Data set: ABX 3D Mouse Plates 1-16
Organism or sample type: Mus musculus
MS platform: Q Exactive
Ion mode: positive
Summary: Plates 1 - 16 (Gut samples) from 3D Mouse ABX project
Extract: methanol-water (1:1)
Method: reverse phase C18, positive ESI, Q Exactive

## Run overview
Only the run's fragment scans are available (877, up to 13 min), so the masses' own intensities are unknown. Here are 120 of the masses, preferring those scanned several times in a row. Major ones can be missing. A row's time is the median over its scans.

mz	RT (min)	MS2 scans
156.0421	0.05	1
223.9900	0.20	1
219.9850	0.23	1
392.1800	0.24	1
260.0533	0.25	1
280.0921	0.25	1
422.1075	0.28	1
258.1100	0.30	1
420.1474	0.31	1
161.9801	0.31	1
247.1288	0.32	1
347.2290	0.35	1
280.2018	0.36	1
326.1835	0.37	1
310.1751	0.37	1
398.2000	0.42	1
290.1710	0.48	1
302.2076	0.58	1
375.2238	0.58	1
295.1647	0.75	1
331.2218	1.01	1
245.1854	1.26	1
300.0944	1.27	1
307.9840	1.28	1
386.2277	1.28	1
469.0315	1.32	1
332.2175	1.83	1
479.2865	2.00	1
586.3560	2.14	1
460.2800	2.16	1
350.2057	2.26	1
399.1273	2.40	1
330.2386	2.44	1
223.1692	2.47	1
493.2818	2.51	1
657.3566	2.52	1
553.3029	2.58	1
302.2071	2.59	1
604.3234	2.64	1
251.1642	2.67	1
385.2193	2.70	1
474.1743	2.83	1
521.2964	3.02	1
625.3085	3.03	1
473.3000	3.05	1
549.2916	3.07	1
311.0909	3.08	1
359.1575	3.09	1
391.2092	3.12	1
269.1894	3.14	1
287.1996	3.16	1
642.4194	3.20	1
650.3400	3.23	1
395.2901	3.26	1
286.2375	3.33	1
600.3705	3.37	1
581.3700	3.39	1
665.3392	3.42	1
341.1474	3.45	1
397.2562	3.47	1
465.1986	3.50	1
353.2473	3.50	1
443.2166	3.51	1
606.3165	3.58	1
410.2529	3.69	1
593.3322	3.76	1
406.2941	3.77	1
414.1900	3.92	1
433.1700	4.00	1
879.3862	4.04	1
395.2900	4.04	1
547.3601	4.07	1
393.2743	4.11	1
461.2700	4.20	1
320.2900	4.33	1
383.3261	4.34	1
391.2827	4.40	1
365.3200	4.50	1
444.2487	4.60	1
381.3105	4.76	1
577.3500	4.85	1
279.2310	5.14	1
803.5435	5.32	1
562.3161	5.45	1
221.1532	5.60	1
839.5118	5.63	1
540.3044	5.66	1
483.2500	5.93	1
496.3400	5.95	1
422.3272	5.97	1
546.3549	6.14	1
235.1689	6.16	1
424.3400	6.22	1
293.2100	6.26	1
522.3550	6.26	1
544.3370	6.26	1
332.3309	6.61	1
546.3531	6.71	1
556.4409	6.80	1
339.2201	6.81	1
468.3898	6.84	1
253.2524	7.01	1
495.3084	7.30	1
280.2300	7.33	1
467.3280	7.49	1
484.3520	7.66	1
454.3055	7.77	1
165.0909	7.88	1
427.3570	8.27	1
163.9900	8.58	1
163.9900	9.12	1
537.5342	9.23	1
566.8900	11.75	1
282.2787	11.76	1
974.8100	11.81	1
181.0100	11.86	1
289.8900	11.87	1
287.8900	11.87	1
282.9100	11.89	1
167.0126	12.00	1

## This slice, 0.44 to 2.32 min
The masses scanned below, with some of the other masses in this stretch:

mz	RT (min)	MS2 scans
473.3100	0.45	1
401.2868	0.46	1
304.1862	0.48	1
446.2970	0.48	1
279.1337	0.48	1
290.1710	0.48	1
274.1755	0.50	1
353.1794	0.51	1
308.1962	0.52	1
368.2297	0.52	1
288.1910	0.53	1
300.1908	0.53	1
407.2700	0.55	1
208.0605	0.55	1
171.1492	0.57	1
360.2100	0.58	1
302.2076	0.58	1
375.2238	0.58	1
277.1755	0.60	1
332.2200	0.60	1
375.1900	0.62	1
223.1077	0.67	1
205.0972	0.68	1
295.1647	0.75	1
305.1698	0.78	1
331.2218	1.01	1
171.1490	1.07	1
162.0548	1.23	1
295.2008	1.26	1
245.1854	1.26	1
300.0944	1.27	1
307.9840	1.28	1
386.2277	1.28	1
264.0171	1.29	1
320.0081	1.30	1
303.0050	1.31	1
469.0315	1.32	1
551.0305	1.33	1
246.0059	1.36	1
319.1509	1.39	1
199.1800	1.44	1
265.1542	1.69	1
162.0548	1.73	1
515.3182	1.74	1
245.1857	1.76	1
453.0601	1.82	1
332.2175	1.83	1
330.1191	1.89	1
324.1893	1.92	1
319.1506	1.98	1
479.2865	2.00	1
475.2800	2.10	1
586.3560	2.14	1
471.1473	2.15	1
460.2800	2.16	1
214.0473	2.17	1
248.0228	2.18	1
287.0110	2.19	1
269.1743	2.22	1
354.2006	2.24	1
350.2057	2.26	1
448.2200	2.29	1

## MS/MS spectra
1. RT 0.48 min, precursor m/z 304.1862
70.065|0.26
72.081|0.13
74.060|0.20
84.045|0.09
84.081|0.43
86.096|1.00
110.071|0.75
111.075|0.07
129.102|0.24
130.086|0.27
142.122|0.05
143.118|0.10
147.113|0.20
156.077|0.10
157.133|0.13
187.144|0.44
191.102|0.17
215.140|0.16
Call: Ion C13H26N3O5+, likely [M+H]+ of C13H25N3O5; structure open. Likely class: Polypeptides.
Peaks: 70.065 C4H8N+; 72.081 C4H10N+; 74.060 C3H8NO+; 84.045 C4H6NO+; 84.081 C5H10N+; 86.096 C5H12N+; 110.071 C5H8N3+; 129.102 C6H13N2O+; 130.086 C6H12NO2+; 142.122 C8H16NO+; 143.118 C7H15N2O+; 147.113 C6H15N2O2+; 156.077 C6H10N3O2+; 157.133 C8H17N2O+; 187.144 C9H19N2O2+; 191.102 C7H15N2O4+; 215.140 C10H19N2O3+

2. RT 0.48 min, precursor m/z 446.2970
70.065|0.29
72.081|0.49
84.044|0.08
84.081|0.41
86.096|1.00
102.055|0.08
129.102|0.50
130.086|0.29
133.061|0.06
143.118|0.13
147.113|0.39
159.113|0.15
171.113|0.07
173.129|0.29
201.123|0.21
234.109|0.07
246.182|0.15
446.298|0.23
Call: Ion C20H40N5O6+, likely [M+H]+ of C20H39N5O6; structure open. Likely class: Polypeptides.
Peaks: 70.065 C4H8N+; 72.081 C4H10N+; 84.044 C4H6NO+; 84.081 C5H10N+; 86.096 C5H12N+; 102.055 C4H8NO2+; 129.102 C6H13N2O+; 130.086 C6H12NO2+; 133.061 C4H9N2O3+; 143.118 C7H15N2O+; 147.113 C6H15N2O2+; 159.113 C7H15N2O2+; 171.113 C8H15N2O2+; 173.129 C8H17N2O2+; 201.123 C9H17N2O3+; 234.109 C8H16N3O5+; 246.182 C11H24N3O3+; 446.298 C20H40N5O6+ precursor

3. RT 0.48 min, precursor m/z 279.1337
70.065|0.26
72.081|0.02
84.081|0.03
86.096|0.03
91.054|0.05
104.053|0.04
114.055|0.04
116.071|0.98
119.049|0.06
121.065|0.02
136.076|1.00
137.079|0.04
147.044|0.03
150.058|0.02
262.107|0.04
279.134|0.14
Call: tyrosyl-proline, C14H18N2O4, [M+H]+, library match (level 2). SMILES NC(Cc1ccc(O)cc1)C(=O)N1CCCC1C(=O)O. Class: Organic acids and derivatives > Carboxylic acids and derivatives.
Peaks: 70.065 C4H8N+ pyrrolinium (proline/pyrrolidine immonium); 72.081 C4H10N+; 84.081 C5H10N+; 86.096 C5H12N+; 91.054 C7H7+ benzyl/tropylium; 114.055 C5H8NO2+; 116.071 C5H10NO2+; 119.049 C8H7O+; 121.065 C8H9O+; 136.076 C8H10NO+ tyrosine immonium; 147.044 C9H7O2+; 262.107 C14H16NO4+; 279.134 C14H19N2O4+ precursor

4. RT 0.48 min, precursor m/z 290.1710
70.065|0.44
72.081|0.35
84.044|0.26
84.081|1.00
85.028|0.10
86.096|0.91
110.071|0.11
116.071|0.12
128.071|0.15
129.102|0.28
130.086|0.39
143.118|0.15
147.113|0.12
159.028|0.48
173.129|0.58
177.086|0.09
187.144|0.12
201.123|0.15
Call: Ion C12H24N3O5+, likely [M+H]+ of C12H23N3O5; structure open.
Ranked candidates for C12H23N3O5 [M+H]+: Leu-Ser-Ala, CC(C)CC(N)C(=O)NC(CO)C(=O)NC(C)C(=O)O 16%; Ile-Ser-Ala, CCC(C)C(N)C(=O)NC(CO)C(=O)NC(C)C(=O)O 5%; something else 79%
Peaks: 70.065 C4H8N+; 72.081 C4H10N+; 84.044 C4H6NO+; 84.081 C5H10N+; 85.028 C4H5O2+; 86.096 C5H12N+; 110.071 C5H8N3+; 116.071 C5H10NO2+; 128.071 C6H10NO2+; 129.102 C6H13N2O+; 130.086 C6H12NO2+; 143.118 C7H15N2O+; 147.113 C6H15N2O2+; 173.129 C8H17N2O2+; 177.086 C6H13N2O4+; 187.144 C9H19N2O2+; 201.123 C9H17N2O3+

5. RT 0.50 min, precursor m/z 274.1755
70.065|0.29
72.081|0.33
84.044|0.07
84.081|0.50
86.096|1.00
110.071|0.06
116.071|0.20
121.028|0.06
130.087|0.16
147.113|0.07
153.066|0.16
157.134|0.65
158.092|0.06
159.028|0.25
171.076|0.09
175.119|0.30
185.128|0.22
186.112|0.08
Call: Ion C12H24N3O4+, likely [M+H]+ of C12H23N3O4; structure open.
Ranked candidates for C12H23N3O4 [M+H]+: Ile-Ala-Ala, CCC(C)C(N)C(=O)NC(C)C(=O)NC(C)C(=O)O 15%; Leu-Ala-Ala, CC(C)CC(N)C(=O)NC(C)C(=O)NC(C)C(=O)O 11%; something else 74%
Peaks: 70.065 C4H8N+; 72.081 C4H10N+; 84.044 C4H6NO+; 84.081 C5H10N+; 86.096 C5H12N+; 110.071 C5H8N3+; 116.071 C5H10NO2+; 121.028 C7H5O2+; 130.087 C6H12NO2+; 147.113 C6H15N2O2+; 157.134 C8H17N2O+; 158.092 C6H12N3O2+; 171.076 C7H11N2O3+; 185.128 C9H17N2O2+; 186.112 C9H16NO3+

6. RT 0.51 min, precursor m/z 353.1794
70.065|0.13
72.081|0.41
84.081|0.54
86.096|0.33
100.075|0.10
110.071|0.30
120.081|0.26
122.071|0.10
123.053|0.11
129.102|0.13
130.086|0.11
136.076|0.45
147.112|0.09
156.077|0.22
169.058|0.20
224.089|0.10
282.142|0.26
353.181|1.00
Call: Ion C14H26N4NaO5+, likely [M+Na]+ of C14H26N4O5; structure open. This ion alone may not settle the call.
Peaks: 70.065 C4H8N+; 72.081 C4H10N+; 84.081 C5H10N+; 86.096 C5H12N+; 100.075 C5H10NO+; 110.071 C5H8N3+; 120.081 C8H10N+; 122.071 C6H8N3+; 123.053 C4H8N2NaO+; 129.102 C6H13N2O+; 130.086 C6H12NO2+; 136.076 C8H10NO+; 147.112 C6H15N2O2+; 156.077 C6H10N3O2+; 169.058 C5H10N2NaO3+; 224.089 C9H15NNaO4+; 282.142 C11H21N3NaO4+; 353.181 C14H26N4NaO5+ precursor

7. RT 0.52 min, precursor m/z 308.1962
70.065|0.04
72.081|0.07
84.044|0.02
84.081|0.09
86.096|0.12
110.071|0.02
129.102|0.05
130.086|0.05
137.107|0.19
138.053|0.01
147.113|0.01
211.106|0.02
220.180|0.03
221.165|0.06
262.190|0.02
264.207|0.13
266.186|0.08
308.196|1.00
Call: Ion formula C16H26N3O3+; adduct and structure open.
Peaks: 70.065 C4H8N+; 72.081 C4H10N+; 84.044 C4H6NO+; 84.081 C5H10N+; 86.096 C5H12N+; 110.071 C5H8N3+; 129.102 C6H13N2O+; 130.086 C6H12NO2+; 137.107 C8H13N2+; 147.113 C6H15N2O2+; 220.180 C13H22N3+; 221.165 C13H21N2O+; 264.207 C15H26N3O+; 266.186 C14H24N3O2+; 308.196 C16H26N3O3+ precursor

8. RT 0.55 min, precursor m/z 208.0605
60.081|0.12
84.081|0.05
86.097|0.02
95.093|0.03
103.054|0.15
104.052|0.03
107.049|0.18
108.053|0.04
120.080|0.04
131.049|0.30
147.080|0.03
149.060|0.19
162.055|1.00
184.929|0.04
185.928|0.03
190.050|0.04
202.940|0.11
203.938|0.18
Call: Tentative composition C10H10NO4+.
Peaks: 103.054 C8H7+; 107.049 C7H7O+; 131.049 C9H7O+; 149.060 C9H9O2+; 162.055 C9H8NO2+; 190.050 C10H8NO3+

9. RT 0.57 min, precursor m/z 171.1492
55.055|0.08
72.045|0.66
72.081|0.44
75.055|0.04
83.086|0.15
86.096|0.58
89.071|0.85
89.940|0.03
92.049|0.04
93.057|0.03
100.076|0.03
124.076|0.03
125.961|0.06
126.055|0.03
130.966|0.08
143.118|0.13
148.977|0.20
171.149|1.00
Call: Ion C9H19N2O+, likely [M+H]+ of C9H18N2O; structure open.
Ranked candidates for C9H18N2O [M+H]+: 3-Cyclohexyl-1,1-dimethylurea, CN(C)C(=O)NC1CCCCC1 17%; something else 83%
Peaks: 55.055 C4H7+; 72.045 C3H6NO+; 72.081 C4H10N+; 75.055 C2H7N2O+; 83.086 C6H11+; 86.096 C5H12N+; 89.071 C3H9N2O+; 92.049 C6H6N+; 143.118 C7H15N2O+; 171.149 C9H19N2O+ precursor

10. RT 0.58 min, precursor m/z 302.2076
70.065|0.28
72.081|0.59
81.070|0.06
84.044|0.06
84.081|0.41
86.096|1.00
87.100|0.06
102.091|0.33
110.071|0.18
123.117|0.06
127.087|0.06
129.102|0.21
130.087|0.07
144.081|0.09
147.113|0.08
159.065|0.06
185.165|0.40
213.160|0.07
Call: Ion C14H28N3O4+, likely [M+H]+ of C14H27N3O4; structure open.
Ranked candidates for C14H27N3O4 [M+H]+: Ile-Val-Ala, CCC(C)C(N)C(=O)NC(C(=O)NC(C)C(=O)O)C(C)C 7%; Leu-Val-Ala, CC(C)CC(N)C(=O)NC(C(=O)NC(C)C(=O)O)C(C)C 6%; something else 87%
Peaks: 70.065 C4H8N+; 72.081 C4H10N+; 81.070 C6H9+; 84.044 C4H6NO+; 84.081 C5H10N+; 86.096 C5H12N+; 102.091 C5H12NO+; 110.071 C5H8N3+; 123.117 C9H15+; 127.087 C6H11N2O+; 129.102 C6H13N2O+; 130.087 C6H12NO2+; 144.081 C10H10N+; 147.113 C6H15N2O2+; 159.065 C7H11O4+; 185.165 C10H21N2O+; 213.160 C11H21N2O2+

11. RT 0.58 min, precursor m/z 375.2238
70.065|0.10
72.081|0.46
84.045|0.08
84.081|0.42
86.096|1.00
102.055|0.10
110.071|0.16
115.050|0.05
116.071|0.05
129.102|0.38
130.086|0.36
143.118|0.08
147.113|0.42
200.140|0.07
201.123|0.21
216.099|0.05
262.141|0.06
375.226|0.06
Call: Ion C16H31N4O6+, likely [M+H]+ of C16H30N4O6; structure open.
Peaks: 70.065 C4H8N+; 72.081 C4H10N+; 84.045 C4H6NO+; 84.081 C5H10N+; 86.096 C5H12N+; 102.055 C4H8NO2+; 110.071 C5H8N3+; 115.050 C4H7N2O2+; 116.071 C5H10NO2+; 129.102 C6H13N2O+; 130.086 C6H12NO2+; 143.118 C7H15N2O+; 147.113 C6H15N2O2+; 200.140 C9H18N3O2+; 201.123 C9H17N2O3+; 216.099 C8H14N3O4+; 375.226 C16H31N4O6+ precursor

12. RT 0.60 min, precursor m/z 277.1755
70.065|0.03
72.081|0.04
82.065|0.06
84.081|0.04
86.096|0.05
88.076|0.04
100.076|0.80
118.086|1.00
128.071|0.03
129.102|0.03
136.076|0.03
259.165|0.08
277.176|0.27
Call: Ion C12H25N2O5+, likely [M+H]+ of C12H24N2O5; structure open.
Peaks: 72.081 C4H10N+; 82.065 C5H8N+; 86.096 C5H12N+; 88.076 C4H10NO+; 100.076 C5H10NO+; 118.086 C5H12NO2+; 259.165 C12H23N2O4+; 277.176 C12H25N2O5+ precursor

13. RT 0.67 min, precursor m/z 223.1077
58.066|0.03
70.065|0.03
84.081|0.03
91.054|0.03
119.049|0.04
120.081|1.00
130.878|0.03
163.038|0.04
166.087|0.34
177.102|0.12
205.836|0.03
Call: Glycyl-phenylalanine, NCC(=O)NC(Cc1ccccc1)C(=O)O or a close isomer (C11H14N2O3, [M+H]+). Likely class: Carboxylic acids and derivatives.
Peaks: 120.081 C8H10N+; 166.087 C9H12NO2+; 177.102 C10H13N2O+

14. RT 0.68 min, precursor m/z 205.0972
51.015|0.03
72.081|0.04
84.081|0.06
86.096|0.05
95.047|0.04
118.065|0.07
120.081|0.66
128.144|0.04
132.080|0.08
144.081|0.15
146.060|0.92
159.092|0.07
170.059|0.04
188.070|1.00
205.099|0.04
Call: [M+H]+ of C11H12N2O2. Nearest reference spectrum Tryptophan, NC(Cc1c[nH]c2ccccc12)C(=O)O; the fit is partial, so an isomer is as likely. The spectrum does not separate it from O=C(O)CNCc1c[nH]c2ccccc12. Compound class: Indoles and derivatives.
Peaks: 118.065 C8H8N+; 132.080 C9H10N+; 144.081 C10H10N+; 146.060 C9H8NO+; 159.092 C10H11N2+; 170.059 C11H8NO+; 188.070 C11H10NO2+; 205.099 C11H13N2O2+ precursor

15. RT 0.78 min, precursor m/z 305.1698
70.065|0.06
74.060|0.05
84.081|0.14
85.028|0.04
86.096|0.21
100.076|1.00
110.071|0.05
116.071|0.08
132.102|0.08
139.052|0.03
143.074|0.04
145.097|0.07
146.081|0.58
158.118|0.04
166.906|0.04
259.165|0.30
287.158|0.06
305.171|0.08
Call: Ion C13H25N2O6+, likely [M+H]+ of C13H24N2O6; structure open. Likely class: Carboxylic acids and derivatives.
Ranked candidates for C13H24N2O6 [M+H]+: CCC(C)C(NC(=O)C(NC(C)C(=O)O)C(C)O)C(=O)O (in silico) 5%; CCC(C)C(NC(=O)C(C)NC(C(=O)O)C(C)O)C(=O)O (in silico) 5%; something else 90%
Peaks: 70.065 C4H8N+; 74.060 C3H8NO+; 84.081 C5H10N+; 86.096 C5H12N+; 100.076 C5H10NO+; 116.071 C5H10NO2+; 132.102 C6H14NO2+; 145.097 C6H13N2O2+; 146.081 C6H12NO3+; 158.118 C8H16NO2+; 259.165 C12H23N2O4+; 305.171 C13H25N2O6+ precursor

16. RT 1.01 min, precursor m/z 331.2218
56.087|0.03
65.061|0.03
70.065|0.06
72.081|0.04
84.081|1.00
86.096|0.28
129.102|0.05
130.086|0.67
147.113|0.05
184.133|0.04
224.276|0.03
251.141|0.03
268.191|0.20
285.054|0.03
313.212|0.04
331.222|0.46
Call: Ion C16H31N2O5+, likely [M+H]+ of C16H30N2O5; structure open. Likely class: Carboxylic acids and derivatives.
Ranked candidates for C16H30N2O5 [M+H]+: NC(CCCCNC(=O)CCCCCCCCC(=O)O)C(=O)O (in silico) 12%; NCCCCC(NC(=O)CCCCCCCCC(=O)O)C(=O)O (in silico) 7%; something else 81%
Peaks: 70.065 C4H8N+; 84.081 C5H10N+; 86.096 C5H12N+; 129.102 C6H13N2O+; 130.086 C6H12NO2+; 147.113 C6H15N2O2+; 268.191 C15H26NO3+; 331.222 C16H31N2O5+ precursor

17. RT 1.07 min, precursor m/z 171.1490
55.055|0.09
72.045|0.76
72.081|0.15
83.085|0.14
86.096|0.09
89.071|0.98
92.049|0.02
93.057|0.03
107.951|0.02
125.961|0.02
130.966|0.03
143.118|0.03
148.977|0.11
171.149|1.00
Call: Ion C9H19N2O+, likely [M+H]+ of C9H18N2O; structure open.
Ranked candidates for C9H18N2O [M+H]+: 3-Cyclohexyl-1,1-dimethylurea, CN(C)C(=O)NC1CCCCC1 17%; something else 83%
Peaks: 55.055 C4H7+; 72.045 C3H6NO+; 72.081 C4H10N+; 83.085 C6H11+; 86.096 C5H12N+; 89.071 C3H9N2O+; 171.149 C9H19N2O+ precursor

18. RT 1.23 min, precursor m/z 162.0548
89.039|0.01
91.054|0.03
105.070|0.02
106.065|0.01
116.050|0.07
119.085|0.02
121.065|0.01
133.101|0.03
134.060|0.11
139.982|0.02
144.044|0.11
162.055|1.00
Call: Ion formula C9H8NO2+; adduct and structure open.
Peaks: 89.039 C7H5+; 91.054 C7H7+; 106.065 C7H8N+; 116.050 C8H6N+; 134.060 C8H8NO+; 144.044 C9H6NO+; 162.055 C9H8NO2+ precursor

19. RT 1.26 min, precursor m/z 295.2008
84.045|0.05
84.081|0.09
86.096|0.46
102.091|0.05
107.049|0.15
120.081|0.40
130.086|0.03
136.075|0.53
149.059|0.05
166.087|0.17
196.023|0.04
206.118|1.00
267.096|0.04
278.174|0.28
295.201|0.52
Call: C16H27N2O3+ fits the precursor's mass; [M+H]+ of C16H26N2O3. Structure not assigned.
Peaks: 84.045 C4H6NO+; 84.081 C5H10N+; 86.096 C5H12N+; 102.091 C5H12NO+; 107.049 C7H7O+; 120.081 C8H10N+; 136.075 C8H10NO+; 149.059 C9H9O2+; 166.087 C9H12NO2+; 206.118 C12H16NO2+; 295.201 C16H27N2O3+ precursor

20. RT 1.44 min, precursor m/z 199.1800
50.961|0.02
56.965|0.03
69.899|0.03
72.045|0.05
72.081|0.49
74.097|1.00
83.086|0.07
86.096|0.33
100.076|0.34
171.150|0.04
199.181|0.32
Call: Ion C11H23N2O+, likely [M+H]+ of C11H22N2O; structure open.
Ranked candidates for C11H22N2O [M+H]+: 3-cyclohexyl-1,1-diethylurea, CCN(CC)C(=O)NC1CCCCC1 41%; something else 59%
Peaks: 72.045 C3H6NO+; 72.081 C4H10N+; 74.097 C4H12N+; 83.086 C6H11+; 86.096 C5H12N+; 100.076 C5H10NO+; 199.181 C11H23N2O+ precursor

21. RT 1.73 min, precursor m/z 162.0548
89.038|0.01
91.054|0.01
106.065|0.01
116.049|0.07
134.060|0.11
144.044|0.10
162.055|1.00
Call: Ion C9H8NO2+, likely [M+H]+ of C9H7NO2; structure open. Likely class: Quinolines and derivatives.
Ranked candidates for C9H7NO2 [M+H]+: Quinoline-4,8-diol, Oc1ccnc2c(O)cccc12 6%; quinoline-2,6-diol, Oc1ccc2nc(O)ccc2c1 5%; 1,5-isoquinolinediol, O=c1[nH]ccc2c(O)cccc12 4%; 4,6-Dihydroxyquinoline, O=c1cc[nH]c2ccc(O)cc12 4%; something else 81%
Peaks: 89.038 C7H5+; 91.054 C7H7+; 106.065 C7H8N+; 116.049 C8H6N+; 134.060 C8H8NO+; 144.044 C9H6NO+; 162.055 C9H8NO2+ precursor

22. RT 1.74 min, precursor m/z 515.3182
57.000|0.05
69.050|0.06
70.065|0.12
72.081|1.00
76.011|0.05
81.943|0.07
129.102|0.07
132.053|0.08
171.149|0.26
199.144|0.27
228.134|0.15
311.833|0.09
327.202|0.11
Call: Ion C23H43N6O7+, likely [M+H]+ of C23H42N6O7; structure open.
Peaks: 70.065 C4H8N+; 72.081 C4H10N+; 129.102 C6H13N2O+; 171.149 C9H19N2O+; 199.144 C10H19N2O2+; 228.134 C10H18N3O3+; 327.202 C15H27N4O4+

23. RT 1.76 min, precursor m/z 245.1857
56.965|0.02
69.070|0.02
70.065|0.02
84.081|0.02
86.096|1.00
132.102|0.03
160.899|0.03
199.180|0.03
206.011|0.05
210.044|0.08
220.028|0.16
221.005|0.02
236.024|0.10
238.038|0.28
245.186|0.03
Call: Ion C12H25N2O3+, likely [M+H]+ of C12H24N2O3; structure open. Likely class: Carboxylic acids and derivatives.
Ranked candidates for C12H24N2O3 [M+H]+: Isoleucylisoleucine, CCC(C)C(N)C(=O)NC(C(=O)O)C(C)CC 8%; H-Leu-Ile-OH, CCC(C)C(NC(=O)C(N)CC(C)C)C(=O)O 5%; Leucylleucine, CC(C)CC(N)C(=O)NC(CC(C)C)C(=O)O 5%; H-Ile-Leu-OH, CCC(C)C(N)C(=O)NC(CC(C)C)C(=O)O 4%; something else 78%
Peaks: 86.096 C5H12N+; 245.186 C12H25N2O3+ precursor

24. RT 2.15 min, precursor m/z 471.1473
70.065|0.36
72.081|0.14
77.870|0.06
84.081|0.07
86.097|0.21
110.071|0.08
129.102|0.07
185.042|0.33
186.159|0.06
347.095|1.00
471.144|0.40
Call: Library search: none. Tentative formulas, best first: C17H23N6O10+ 0.14. By mass alone: 129.102 C6H13N2O+, 110.071 C5H8N3+, 86.097 C5H12N+, 84.081 C5H10N+, 72.081 C4H10N+, 70.065 C4H8N+.

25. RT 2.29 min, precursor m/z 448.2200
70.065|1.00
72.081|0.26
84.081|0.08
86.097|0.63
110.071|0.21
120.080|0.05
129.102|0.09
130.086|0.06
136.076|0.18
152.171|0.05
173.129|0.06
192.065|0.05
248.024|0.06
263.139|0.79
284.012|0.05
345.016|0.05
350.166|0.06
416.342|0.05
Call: Ion C21H30N5O6+, likely [M+H]+ of C21H29N5O6; structure open.
Ranked candidates for C21H29N5O6 [M+H]+: CC(NC(=O)C(N)CC(N)=O)C(=O)N1CCCC1C(=O)NC(Cc1ccccc1)C(=O)O (in silico) 13%; NCC(=O)NC(CCC(N)=O)C(=O)N1CCCC1C(=O)NC(Cc1ccccc1)C(=O)O 10%; something else 77%
Peaks: 70.065 C4H8N+; 72.081 C4H10N+; 84.081 C5H10N+; 86.097 C5H12N+; 110.071 C5H8N3+; 120.080 C8H10N+; 129.102 C6H13N2O+; 130.086 C6H12NO2+; 136.076 C8H10NO+; 173.129 C8H17N2O2+; 192.065 C10H10NO3+; 263.139 C14H19N2O3+

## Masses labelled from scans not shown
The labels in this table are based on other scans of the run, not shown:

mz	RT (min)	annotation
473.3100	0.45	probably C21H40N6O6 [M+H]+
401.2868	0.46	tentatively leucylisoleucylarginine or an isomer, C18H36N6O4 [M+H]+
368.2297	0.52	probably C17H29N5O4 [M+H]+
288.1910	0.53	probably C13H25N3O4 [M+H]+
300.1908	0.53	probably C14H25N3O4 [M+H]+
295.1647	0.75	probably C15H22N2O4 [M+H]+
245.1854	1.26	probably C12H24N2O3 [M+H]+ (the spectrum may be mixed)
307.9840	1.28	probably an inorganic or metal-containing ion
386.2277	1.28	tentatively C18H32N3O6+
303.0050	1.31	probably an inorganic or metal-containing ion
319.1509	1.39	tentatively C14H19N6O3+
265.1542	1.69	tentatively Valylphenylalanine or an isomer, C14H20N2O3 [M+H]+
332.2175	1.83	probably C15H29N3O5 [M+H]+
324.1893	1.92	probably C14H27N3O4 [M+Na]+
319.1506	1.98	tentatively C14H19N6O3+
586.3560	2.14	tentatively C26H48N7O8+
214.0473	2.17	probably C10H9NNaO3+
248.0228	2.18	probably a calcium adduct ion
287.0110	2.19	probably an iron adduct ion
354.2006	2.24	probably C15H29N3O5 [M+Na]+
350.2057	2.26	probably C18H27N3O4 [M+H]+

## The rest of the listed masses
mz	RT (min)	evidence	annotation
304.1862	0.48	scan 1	probably C13H25N3O5 [M+H]+
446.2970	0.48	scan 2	probably C20H39N5O6 [M+H]+
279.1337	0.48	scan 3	putatively tyrosyl-proline, C14H18N2O4 [M+H]+
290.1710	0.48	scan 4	probably C12H23N3O5 [M+H]+
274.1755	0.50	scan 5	probably C12H23N3O4 [M+H]+
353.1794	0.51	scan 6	probably C14H26N4O5 [M+Na]+
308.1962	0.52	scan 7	C16H26N3O3+
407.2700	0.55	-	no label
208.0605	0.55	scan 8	tentatively C10H10NO4+
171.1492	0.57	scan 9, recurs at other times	probably C9H18N2O [M+H]+ (perhaps background, or a peak's tail)
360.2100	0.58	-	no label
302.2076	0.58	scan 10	probably C14H27N3O4 [M+H]+
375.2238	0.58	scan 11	probably C16H30N4O6 [M+H]+
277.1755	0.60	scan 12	probably C12H24N2O5 [M+H]+
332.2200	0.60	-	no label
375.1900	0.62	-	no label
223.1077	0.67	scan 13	Glycyl-phenylalanine or an isomer, C11H14N2O3 [M+H]+
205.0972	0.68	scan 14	tentatively Tryptophan or an isomer, C11H12N2O2 [M+H]+
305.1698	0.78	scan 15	probably C13H24N2O6 [M+H]+
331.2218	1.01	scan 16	probably C16H30N2O5 [M+H]+
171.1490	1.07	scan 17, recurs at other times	probably C9H18N2O [M+H]+ (perhaps background, or a peak's tail)
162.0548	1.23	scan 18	C9H8NO2+
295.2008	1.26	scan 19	probably C16H26N2O3 [M+H]+
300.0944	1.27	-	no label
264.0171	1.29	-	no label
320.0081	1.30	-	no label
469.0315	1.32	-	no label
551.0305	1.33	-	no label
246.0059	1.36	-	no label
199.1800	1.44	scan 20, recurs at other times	probably C11H22N2O [M+H]+ (perhaps background, or a peak's tail)
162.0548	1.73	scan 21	probably C9H7NO2 [M+H]+
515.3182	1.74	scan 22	probably C23H42N6O7 [M+H]+
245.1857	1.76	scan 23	probably C12H24N2O3 [M+H]+
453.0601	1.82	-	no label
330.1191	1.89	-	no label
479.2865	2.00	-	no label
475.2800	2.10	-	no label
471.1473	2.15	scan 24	no label
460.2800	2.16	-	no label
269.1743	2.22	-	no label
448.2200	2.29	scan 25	probably C21H29N5O6 [M+H]+